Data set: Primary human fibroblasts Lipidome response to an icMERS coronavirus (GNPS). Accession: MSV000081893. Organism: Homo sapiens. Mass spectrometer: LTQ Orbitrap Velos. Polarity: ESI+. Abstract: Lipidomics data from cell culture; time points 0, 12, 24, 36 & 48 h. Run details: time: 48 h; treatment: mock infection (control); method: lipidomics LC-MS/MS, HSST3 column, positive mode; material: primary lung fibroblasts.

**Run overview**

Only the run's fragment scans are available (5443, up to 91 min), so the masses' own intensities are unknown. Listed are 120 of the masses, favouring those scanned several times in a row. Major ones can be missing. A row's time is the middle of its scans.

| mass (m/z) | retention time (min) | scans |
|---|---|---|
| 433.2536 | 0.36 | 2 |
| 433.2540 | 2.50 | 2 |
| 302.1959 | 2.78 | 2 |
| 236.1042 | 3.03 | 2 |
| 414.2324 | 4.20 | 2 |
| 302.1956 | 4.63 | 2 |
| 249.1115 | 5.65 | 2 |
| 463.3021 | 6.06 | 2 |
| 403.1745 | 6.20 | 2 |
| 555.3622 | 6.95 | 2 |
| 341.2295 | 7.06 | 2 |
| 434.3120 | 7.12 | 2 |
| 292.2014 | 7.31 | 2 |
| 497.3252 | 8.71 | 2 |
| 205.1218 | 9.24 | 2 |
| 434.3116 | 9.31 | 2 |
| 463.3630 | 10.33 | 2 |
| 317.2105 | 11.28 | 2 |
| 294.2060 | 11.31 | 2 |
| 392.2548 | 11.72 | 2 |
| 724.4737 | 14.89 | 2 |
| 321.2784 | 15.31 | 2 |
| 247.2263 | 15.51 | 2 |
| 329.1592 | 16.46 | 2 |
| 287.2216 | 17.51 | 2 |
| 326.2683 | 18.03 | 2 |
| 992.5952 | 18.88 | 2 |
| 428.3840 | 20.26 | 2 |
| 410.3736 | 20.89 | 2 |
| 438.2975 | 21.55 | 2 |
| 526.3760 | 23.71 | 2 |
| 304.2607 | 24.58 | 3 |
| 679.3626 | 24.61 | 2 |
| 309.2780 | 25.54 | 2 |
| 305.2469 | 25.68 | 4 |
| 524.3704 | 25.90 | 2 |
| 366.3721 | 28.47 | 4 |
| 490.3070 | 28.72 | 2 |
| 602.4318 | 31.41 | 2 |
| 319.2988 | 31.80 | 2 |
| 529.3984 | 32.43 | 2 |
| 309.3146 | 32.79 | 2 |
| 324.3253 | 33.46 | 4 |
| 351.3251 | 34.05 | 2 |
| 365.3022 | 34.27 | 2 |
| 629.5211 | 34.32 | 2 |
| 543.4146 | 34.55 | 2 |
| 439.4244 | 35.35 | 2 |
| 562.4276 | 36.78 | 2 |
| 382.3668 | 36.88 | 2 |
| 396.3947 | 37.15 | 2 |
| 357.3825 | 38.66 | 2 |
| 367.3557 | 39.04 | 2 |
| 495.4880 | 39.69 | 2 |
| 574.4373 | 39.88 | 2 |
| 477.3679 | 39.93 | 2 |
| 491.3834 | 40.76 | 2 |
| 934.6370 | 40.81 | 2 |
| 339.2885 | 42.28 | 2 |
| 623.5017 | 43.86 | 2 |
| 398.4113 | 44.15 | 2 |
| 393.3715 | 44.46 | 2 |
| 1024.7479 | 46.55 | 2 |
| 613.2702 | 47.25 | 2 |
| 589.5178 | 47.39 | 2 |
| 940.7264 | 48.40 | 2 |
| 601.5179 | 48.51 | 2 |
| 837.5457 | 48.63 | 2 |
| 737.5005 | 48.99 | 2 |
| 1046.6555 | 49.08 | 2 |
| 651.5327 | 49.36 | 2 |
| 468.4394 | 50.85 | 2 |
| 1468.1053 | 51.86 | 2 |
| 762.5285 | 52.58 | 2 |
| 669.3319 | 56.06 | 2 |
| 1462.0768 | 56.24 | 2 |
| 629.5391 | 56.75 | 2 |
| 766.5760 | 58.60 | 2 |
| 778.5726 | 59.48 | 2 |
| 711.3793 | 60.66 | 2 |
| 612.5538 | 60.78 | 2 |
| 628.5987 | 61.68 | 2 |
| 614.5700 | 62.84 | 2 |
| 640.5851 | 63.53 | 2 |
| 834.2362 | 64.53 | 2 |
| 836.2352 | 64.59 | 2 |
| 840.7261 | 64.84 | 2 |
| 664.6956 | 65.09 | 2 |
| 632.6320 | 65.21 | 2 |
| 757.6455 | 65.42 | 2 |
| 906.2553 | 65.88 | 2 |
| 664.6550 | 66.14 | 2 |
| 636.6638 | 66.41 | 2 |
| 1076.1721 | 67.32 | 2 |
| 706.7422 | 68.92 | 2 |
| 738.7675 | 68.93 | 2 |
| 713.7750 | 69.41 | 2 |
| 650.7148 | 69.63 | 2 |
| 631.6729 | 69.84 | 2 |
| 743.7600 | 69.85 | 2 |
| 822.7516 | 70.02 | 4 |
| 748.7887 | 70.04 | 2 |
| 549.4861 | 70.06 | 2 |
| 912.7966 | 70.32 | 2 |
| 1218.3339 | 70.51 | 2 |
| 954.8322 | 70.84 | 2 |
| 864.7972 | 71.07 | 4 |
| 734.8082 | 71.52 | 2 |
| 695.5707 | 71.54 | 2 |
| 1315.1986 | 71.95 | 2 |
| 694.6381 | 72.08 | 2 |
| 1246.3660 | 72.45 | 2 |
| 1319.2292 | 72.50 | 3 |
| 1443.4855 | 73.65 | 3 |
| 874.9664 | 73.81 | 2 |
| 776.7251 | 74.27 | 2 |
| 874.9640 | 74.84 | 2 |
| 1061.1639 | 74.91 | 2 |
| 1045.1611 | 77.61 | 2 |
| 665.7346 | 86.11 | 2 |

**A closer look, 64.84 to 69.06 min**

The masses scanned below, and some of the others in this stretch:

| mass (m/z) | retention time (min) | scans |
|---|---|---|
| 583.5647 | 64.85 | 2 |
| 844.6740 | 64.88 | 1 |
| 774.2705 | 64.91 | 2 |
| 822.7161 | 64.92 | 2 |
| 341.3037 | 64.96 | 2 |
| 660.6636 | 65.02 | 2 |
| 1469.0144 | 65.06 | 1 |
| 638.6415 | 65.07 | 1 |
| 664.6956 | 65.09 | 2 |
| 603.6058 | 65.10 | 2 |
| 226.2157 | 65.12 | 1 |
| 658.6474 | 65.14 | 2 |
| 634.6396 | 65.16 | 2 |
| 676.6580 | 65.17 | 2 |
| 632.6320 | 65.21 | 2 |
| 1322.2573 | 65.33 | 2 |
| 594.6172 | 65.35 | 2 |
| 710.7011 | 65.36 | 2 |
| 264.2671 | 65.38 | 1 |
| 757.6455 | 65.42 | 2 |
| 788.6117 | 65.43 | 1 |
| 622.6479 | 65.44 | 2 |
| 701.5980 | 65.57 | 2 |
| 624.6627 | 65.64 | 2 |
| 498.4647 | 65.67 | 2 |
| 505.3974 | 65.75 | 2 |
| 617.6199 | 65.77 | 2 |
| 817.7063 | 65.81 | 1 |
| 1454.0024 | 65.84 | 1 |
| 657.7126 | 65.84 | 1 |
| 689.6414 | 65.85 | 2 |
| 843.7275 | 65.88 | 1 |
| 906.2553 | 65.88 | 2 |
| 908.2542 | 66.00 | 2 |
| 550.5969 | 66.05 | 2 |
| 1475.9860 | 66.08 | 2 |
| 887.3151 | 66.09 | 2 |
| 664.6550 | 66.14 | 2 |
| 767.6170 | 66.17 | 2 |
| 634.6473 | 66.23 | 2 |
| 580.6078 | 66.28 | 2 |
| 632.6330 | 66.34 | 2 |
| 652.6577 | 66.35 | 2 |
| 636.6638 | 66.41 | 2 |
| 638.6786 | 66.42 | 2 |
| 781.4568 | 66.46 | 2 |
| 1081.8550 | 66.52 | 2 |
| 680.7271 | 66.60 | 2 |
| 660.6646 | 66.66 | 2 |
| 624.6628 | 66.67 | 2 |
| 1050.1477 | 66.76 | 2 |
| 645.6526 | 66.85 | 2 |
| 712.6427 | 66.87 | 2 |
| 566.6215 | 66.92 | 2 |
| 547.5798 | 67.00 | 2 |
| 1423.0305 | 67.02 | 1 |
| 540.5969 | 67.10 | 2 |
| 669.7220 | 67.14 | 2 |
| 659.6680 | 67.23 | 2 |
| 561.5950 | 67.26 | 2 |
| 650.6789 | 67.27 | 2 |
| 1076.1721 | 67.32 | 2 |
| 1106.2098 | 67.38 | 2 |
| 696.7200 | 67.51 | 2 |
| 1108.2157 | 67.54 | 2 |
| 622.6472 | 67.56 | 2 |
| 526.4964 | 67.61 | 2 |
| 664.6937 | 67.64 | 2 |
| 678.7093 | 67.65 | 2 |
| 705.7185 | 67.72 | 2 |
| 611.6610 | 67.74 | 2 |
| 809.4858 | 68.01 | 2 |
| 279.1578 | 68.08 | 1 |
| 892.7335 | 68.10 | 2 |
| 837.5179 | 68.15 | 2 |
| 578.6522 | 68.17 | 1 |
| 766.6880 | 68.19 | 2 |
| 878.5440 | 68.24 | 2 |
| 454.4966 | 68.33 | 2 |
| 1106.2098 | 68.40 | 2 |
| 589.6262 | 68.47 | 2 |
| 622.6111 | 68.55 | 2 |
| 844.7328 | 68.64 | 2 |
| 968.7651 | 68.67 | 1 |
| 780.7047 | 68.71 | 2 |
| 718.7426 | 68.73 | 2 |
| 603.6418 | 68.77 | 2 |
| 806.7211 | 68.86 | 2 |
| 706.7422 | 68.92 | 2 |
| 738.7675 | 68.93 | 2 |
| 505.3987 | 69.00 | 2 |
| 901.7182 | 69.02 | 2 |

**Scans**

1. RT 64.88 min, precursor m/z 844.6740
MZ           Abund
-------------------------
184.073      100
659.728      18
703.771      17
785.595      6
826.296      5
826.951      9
PC 40:1, C48H94NO8P, [M+H]+; phosphatidylcholine by its class-specific fragments.
Peak assignments: 184.073: C5H15NO4P+

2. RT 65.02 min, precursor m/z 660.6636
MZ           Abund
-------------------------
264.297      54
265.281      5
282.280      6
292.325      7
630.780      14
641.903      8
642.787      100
Ion formula C44H86NO2+; adduct and structure open. This scan alone may not settle the call. Some main peaks are unassigned, so the spectrum may be mixed.

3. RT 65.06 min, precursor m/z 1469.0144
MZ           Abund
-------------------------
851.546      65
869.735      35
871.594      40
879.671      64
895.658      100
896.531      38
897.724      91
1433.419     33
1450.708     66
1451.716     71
Best ion formula, uncertain: C81H148NO17P2+. Some main peaks are unassigned, so the spectrum may be mixed.

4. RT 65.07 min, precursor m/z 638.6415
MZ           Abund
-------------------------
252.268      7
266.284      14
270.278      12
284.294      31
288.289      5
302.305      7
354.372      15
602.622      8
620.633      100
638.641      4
Ion C41H84NO3+, likely [M+H]+ of C41H83NO3; structure open. Class: Sphingolipids.
Peak assignments: 252.268: C17H34N+; 266.284: C18H36N+; 270.278: C17H36NO+; 284.294: C18H38NO+; 288.289: C17H38NO2+; 302.305: C18H40NO2+; 354.372: C23H48NO+; 602.622: C41H80NO+; 620.633: C41H82NO2+; 638.641: C41H84NO3+ (precursor)

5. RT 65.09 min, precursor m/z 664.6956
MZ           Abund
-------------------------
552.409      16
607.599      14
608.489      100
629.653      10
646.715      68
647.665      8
Best ion formula, uncertain: C44H90NO2+. Some main peaks are unassigned, so the spectrum may be mixed.

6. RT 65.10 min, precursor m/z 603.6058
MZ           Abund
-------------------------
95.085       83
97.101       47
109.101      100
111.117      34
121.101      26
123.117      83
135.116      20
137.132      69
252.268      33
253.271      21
Tentative formulas, best first: C41H79O2+ 0.60. If C41H79O2+: peaks explained: 137.132 C10H17+, 135.116 C10H15+, 123.117 C9H15+, 121.101 C9H13+, 111.117 C8H15+, 109.101 C8H13+, 97.101 C7H13+, 95.085 C7H11+.

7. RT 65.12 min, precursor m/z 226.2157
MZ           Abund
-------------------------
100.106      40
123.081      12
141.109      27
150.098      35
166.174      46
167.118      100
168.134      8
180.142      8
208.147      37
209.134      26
Best ion formula, uncertain: C14H28NO+. This scan alone may not settle the call. Some main peaks are unassigned, so the spectrum may be mixed.

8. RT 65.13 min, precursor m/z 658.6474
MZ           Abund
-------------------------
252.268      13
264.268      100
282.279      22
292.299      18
Ion formula C44H84NO2+; adduct and structure open. Class: Sphingolipids.
Peak assignments: 252.268: C17H34N+; 264.268: C18H34N+; 282.279: C18H36NO+; 292.299: C20H38N+

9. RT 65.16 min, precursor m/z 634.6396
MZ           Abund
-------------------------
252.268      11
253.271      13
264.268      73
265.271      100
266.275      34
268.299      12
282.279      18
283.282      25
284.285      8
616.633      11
Best ion formula, uncertain: C42H82NO2+. What was isolated is the M+2 isotope of that ion.

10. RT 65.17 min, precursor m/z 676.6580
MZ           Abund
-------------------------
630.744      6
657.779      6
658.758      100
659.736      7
Ion formula C44H86NO3+; adduct and structure open. This scan alone may not settle the call. Some main peaks are unassigned, so the spectrum may be mixed.

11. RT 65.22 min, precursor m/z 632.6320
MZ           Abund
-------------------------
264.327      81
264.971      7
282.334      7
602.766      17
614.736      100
Ion formula C42H82NO2+; adduct and structure open. This scan alone may not settle the call. Some main peaks are unassigned, so the spectrum may be mixed.

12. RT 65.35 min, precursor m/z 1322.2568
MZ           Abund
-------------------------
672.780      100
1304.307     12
Best ion formula, uncertain: C84H166N2NaO6+. This ion alone may not settle the call. Some main peaks are unassigned, so the spectrum may be mixed.

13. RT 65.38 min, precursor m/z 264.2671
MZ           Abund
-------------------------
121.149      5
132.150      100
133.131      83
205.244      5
Best ion formula, uncertain: C18H34N+. May be an in-source fragment. Some main peaks are unassigned, so the spectrum may be mixed.

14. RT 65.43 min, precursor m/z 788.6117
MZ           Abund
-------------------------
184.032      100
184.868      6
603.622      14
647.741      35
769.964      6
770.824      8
Best ion formula, uncertain: C44H87NO8P+. Class: Glycerophospholipids.

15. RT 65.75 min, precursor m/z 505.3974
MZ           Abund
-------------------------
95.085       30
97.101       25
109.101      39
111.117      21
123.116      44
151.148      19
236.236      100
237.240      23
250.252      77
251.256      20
Best ion formula, uncertain: C30H53N2O4+. This scan alone may not settle the call.
Peak assignments: 95.085: C7H11+; 97.101: C7H13+; 109.101: C8H13+; 111.117: C8H15+; 123.116: C9H15+; 151.148: C11H19+; 236.236: C16H30N+; 250.252: C17H32N+

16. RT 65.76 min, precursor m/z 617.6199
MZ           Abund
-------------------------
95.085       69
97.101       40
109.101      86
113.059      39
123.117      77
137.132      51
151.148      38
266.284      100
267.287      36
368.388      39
Fragments with one fitting formula: 151.148 C11H19+, 137.132 C10H17+, 123.117 C9H15+, 109.101 C8H13+, 97.101 C7H13+, 95.085 C7H11+.

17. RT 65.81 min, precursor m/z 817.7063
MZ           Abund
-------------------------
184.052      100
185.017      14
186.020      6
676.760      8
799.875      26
Best ion formula, uncertain: C47H96N2O6P+. What was isolated is the M+2 isotope of that ion.

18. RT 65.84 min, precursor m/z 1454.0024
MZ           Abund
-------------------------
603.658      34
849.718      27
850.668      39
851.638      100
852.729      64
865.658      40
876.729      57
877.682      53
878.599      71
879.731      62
Best ion formula, uncertain: C81H147O17P2+. This ion alone may not settle the call. Some main peaks are unassigned, so the spectrum may be mixed.

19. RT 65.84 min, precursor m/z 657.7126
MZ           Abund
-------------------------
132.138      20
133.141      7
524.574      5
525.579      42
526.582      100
Likely inorganic or metal-containing ion.

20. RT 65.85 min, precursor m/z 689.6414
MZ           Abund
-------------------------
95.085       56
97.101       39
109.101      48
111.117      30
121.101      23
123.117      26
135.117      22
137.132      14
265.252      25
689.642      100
Best ion formula, uncertain: C45H85O4+.
Peak assignments: 95.085: C7H11+; 97.101: C7H13+; 109.101: C8H13+; 111.117: C8H15+; 121.101: C9H13+; 123.117: C9H15+; 135.117: C10H15+; 137.132: C10H17+; 265.252: C18H33O+; 689.642: C45H85O4+ (precursor)

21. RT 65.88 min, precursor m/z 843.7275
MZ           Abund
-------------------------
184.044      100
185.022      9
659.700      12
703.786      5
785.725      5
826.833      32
Probably SM 44:1;O2, C49H99N2O6P, as [M+H]+. This scan alone may not settle the call.
Peak assignments: 785.725: C47H98N2O4P+

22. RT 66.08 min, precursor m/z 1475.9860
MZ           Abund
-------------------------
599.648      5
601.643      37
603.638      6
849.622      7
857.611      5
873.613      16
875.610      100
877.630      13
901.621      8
Best ion formula, uncertain: C81H146NaO17P2+. This scan alone may not settle the call. Some main peaks are unassigned, so the spectrum may be mixed.

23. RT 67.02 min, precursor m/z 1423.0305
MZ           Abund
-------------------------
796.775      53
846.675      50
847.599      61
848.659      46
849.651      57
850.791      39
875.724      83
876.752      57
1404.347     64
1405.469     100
Best ion formula, uncertain: C77H150NO17P2+. Some main peaks are unassigned, so the spectrum may be mixed.

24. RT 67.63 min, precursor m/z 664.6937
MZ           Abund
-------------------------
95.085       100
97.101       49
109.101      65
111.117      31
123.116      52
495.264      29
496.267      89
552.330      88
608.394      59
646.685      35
Ion formula C44H90NO2+; adduct and structure open.
Peak assignments: 95.085: C7H11+; 97.101: C7H13+; 109.101: C8H13+; 111.117: C8H15+; 123.116: C9H15+; 646.685: C44H88NO+

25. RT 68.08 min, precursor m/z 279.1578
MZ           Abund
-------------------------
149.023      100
[M+H]+ of C16H22O4; a weak lead is Dibutyl phthalate, CCCCOC(=O)c1ccccc1C(=O)OCCCC or something close to it. Class: Benzene and substituted derivatives.
Peak assignments: 149.023: C8H5O3+

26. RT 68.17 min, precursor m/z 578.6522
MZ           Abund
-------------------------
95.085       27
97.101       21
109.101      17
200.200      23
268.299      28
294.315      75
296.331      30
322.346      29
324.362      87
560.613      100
Fragments with one fitting formula: 109.101 C8H13+, 97.101 C7H13+, 95.085 C7H11+.

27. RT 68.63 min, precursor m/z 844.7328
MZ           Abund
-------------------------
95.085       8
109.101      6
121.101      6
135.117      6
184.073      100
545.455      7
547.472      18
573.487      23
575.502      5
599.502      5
Level 3: TG 50:4 | C53H94O6 | [M+NH4]+. Sum composition; the individual chains are not resolved.
Peak assignments: 95.085: C7H11+; 109.101: C8H13+; 121.101: C9H13+; 135.117: C10H15+; 545.455: C35H61O4+; 547.472: C35H63O4+; 573.487: C37H65O4+; 575.502: C37H67O4+; 599.502: C39H67O4+

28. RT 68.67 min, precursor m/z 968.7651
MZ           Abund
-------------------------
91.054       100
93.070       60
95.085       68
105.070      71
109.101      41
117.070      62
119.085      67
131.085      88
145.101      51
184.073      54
C63H98O6, seen as [M+NH4]+: TG 60:12.
Peak assignments: 91.054: C7H7+; 93.070: C7H9+; 95.085: C7H11+; 105.070: C8H9+; 109.101: C8H13+; 117.070: C9H9+; 119.085: C9H11+; 131.085: C10H11+; 145.101: C11H13+

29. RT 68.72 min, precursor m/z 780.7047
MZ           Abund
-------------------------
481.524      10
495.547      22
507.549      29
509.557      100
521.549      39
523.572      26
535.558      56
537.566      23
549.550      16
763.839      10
Ion formula C48H94NO6+; adduct and structure open. This scan alone may not settle the call.

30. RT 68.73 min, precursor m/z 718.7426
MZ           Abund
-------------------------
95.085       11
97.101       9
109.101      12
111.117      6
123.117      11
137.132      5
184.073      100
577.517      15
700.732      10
Precursor loses H2O to 700.732. Fragments with one fitting formula: 123.117 C9H15+, 111.117 C8H15+, 109.101 C8H13+, 97.101 C7H13+, 95.085 C7H11+.

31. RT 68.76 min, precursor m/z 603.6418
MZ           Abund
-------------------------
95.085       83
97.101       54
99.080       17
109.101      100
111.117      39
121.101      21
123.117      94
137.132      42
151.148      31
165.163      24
Best ion formula, uncertain: C42H83O+.
Peak assignments: 95.085: C7H11+; 97.101: C7H13+; 99.080: C6H11O+; 109.101: C8H13+; 111.117: C8H15+; 121.101: C9H13+; 123.117: C9H15+; 137.132: C10H17+; 151.148: C11H19+; 165.163: C12H21+

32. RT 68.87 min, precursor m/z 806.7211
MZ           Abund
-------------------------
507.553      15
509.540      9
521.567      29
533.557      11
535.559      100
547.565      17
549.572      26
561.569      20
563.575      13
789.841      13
Ion formula C50H96NO6+; adduct and structure open. This scan alone may not settle the call.

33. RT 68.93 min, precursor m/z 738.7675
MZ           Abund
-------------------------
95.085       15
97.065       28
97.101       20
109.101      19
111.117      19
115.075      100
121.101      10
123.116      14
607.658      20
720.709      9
Fragments with one fitting formula: 123.116 C9H15+, 121.101 C9H13+, 111.117 C8H15+, 109.101 C8H13+, 97.101 C7H13+, 95.085 C7H11+. Tentative formulas, best first: C48H100NO3+ 0.50.

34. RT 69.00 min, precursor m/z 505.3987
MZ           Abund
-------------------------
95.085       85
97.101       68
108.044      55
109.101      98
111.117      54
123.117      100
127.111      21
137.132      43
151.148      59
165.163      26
Tentative formulas, best first: C30H53N2O4+ 0.62. Top candidate: [M+H]+ of C30H52N2O4. If C30H53N2O4+: peaks explained: 165.163 C12H21+, 151.148 C11H19+, 137.132 C10H17+, 127.111 C8H15O+, 123.117 C9H15+, 111.117 C8H15+, 109.101 C8H13+, 108.044 C6H6NO+, 97.101 C7H13+, 95.085 C7H11+.

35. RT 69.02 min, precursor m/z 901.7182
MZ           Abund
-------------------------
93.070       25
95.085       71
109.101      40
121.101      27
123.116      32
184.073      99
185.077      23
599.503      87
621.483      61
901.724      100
Fragments with one fitting formula: 123.116 C9H15+, 121.101 C9H13+, 109.101 C8H13+, 95.085 C7H11+, 93.070 C7H9+.

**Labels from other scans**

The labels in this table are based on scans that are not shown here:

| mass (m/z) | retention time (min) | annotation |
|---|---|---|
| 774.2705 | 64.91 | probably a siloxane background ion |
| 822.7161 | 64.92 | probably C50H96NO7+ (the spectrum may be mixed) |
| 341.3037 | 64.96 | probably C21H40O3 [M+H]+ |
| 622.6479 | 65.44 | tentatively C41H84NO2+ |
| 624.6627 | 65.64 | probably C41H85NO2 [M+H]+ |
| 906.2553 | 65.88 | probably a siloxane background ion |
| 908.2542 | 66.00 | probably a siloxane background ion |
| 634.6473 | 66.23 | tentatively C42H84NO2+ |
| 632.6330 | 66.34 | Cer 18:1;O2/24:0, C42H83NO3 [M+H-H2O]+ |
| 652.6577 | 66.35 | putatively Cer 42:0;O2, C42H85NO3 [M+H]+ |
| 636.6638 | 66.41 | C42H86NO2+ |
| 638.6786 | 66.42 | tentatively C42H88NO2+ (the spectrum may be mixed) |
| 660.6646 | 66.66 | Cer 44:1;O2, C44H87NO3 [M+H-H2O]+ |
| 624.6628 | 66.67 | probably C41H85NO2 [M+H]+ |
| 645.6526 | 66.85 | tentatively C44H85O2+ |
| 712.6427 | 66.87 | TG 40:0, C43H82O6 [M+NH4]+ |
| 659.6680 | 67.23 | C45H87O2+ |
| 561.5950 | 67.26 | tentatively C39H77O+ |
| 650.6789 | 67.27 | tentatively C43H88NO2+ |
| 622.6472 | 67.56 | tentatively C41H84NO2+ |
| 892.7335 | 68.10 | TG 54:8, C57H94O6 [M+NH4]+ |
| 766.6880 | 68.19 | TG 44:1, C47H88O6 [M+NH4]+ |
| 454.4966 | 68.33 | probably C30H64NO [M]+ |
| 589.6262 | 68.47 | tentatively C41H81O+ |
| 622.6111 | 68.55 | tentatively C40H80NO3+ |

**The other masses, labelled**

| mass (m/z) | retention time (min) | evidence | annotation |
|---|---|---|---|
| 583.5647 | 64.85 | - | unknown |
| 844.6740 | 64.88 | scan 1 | PC 40:1, C48H94NO8P [M+H]+ |
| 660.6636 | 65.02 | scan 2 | probably C44H86NO2+ (the spectrum may be mixed) |
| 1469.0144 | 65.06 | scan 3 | tentatively C81H148NO17P2+ (the spectrum may be mixed) |
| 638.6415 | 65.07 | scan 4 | probably C41H83NO3 [M+H]+ |
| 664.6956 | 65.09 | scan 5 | tentatively C44H90NO2+ (the spectrum may be mixed) |
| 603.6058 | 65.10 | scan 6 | unknown |
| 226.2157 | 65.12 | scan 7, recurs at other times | tentatively C14H28NO+ (the spectrum may be mixed) (perhaps background, or a peak's tail) |
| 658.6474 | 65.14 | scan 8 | C44H84NO2+ |
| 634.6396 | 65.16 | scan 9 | perhaps an isotope peak of C42H82NO2+ |
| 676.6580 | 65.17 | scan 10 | probably C44H86NO3+ (the spectrum may be mixed) |
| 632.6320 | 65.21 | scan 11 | probably C42H82NO2+ (the spectrum may be mixed) |
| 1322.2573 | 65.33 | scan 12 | tentatively C84H166N2NaO6+ (the spectrum may be mixed) |
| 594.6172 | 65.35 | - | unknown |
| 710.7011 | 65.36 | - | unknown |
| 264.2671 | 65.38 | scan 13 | tentatively C18H34N+ (the spectrum may be mixed) |
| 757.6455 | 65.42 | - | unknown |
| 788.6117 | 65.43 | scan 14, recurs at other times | tentatively C44H87NO8P+ (perhaps background, or a peak's tail) |
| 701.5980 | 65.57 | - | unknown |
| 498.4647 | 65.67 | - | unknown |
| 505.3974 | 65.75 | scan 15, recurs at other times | tentatively C30H53N2O4+ (perhaps background, or a peak's tail) |
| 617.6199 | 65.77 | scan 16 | unknown |
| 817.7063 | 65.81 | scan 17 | perhaps an isotope peak of C47H96N2O6P+ |
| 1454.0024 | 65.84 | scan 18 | tentatively C81H147O17P2+ (the spectrum may be mixed) |
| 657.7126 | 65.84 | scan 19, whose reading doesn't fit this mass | unknown |
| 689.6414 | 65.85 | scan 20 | tentatively C45H85O4+ |
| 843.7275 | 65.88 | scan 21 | likely SM 44:1;O2, C49H99N2O6P [M+H]+ |
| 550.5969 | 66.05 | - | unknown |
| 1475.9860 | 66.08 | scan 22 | tentatively C81H146NaO17P2+ (the spectrum may be mixed) |
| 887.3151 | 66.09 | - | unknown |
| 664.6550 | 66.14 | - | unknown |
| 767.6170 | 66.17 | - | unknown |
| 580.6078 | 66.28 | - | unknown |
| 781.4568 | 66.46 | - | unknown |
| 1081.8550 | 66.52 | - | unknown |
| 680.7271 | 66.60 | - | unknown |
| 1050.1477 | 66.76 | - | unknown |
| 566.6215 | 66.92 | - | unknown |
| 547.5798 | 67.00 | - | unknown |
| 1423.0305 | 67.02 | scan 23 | tentatively C77H150NO17P2+ (the spectrum may be mixed) |
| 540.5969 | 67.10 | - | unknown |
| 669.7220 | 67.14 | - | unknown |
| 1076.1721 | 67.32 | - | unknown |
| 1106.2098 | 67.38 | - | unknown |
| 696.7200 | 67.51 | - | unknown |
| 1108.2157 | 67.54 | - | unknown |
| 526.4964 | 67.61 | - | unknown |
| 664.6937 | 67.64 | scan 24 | C44H90NO2+ |
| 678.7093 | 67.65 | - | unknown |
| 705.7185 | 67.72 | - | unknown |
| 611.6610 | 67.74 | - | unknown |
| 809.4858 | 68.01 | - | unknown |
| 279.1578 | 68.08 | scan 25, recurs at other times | tentatively Dibutyl phthalate or an isomer, C16H22O4 [M+H]+, usually a lab contaminant (perhaps background, or a peak's tail) |
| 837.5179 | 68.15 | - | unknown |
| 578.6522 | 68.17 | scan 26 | unknown |
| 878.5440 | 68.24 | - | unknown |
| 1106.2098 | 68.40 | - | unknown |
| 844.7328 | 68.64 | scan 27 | TG 50:4, C53H94O6 [M+NH4]+ |
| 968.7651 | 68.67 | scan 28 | putatively TG 60:12, C63H98O6 [M+NH4]+ |
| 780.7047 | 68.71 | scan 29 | probably C48H94NO6+ |
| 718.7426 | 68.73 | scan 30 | unknown |
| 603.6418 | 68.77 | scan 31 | tentatively C42H83O+ |
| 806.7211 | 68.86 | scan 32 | probably C50H96NO6+ |
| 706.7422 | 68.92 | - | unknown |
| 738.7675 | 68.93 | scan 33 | unknown |
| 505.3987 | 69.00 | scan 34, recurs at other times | unknown (perhaps background, or a peak's tail) |
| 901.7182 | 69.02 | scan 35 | unknown |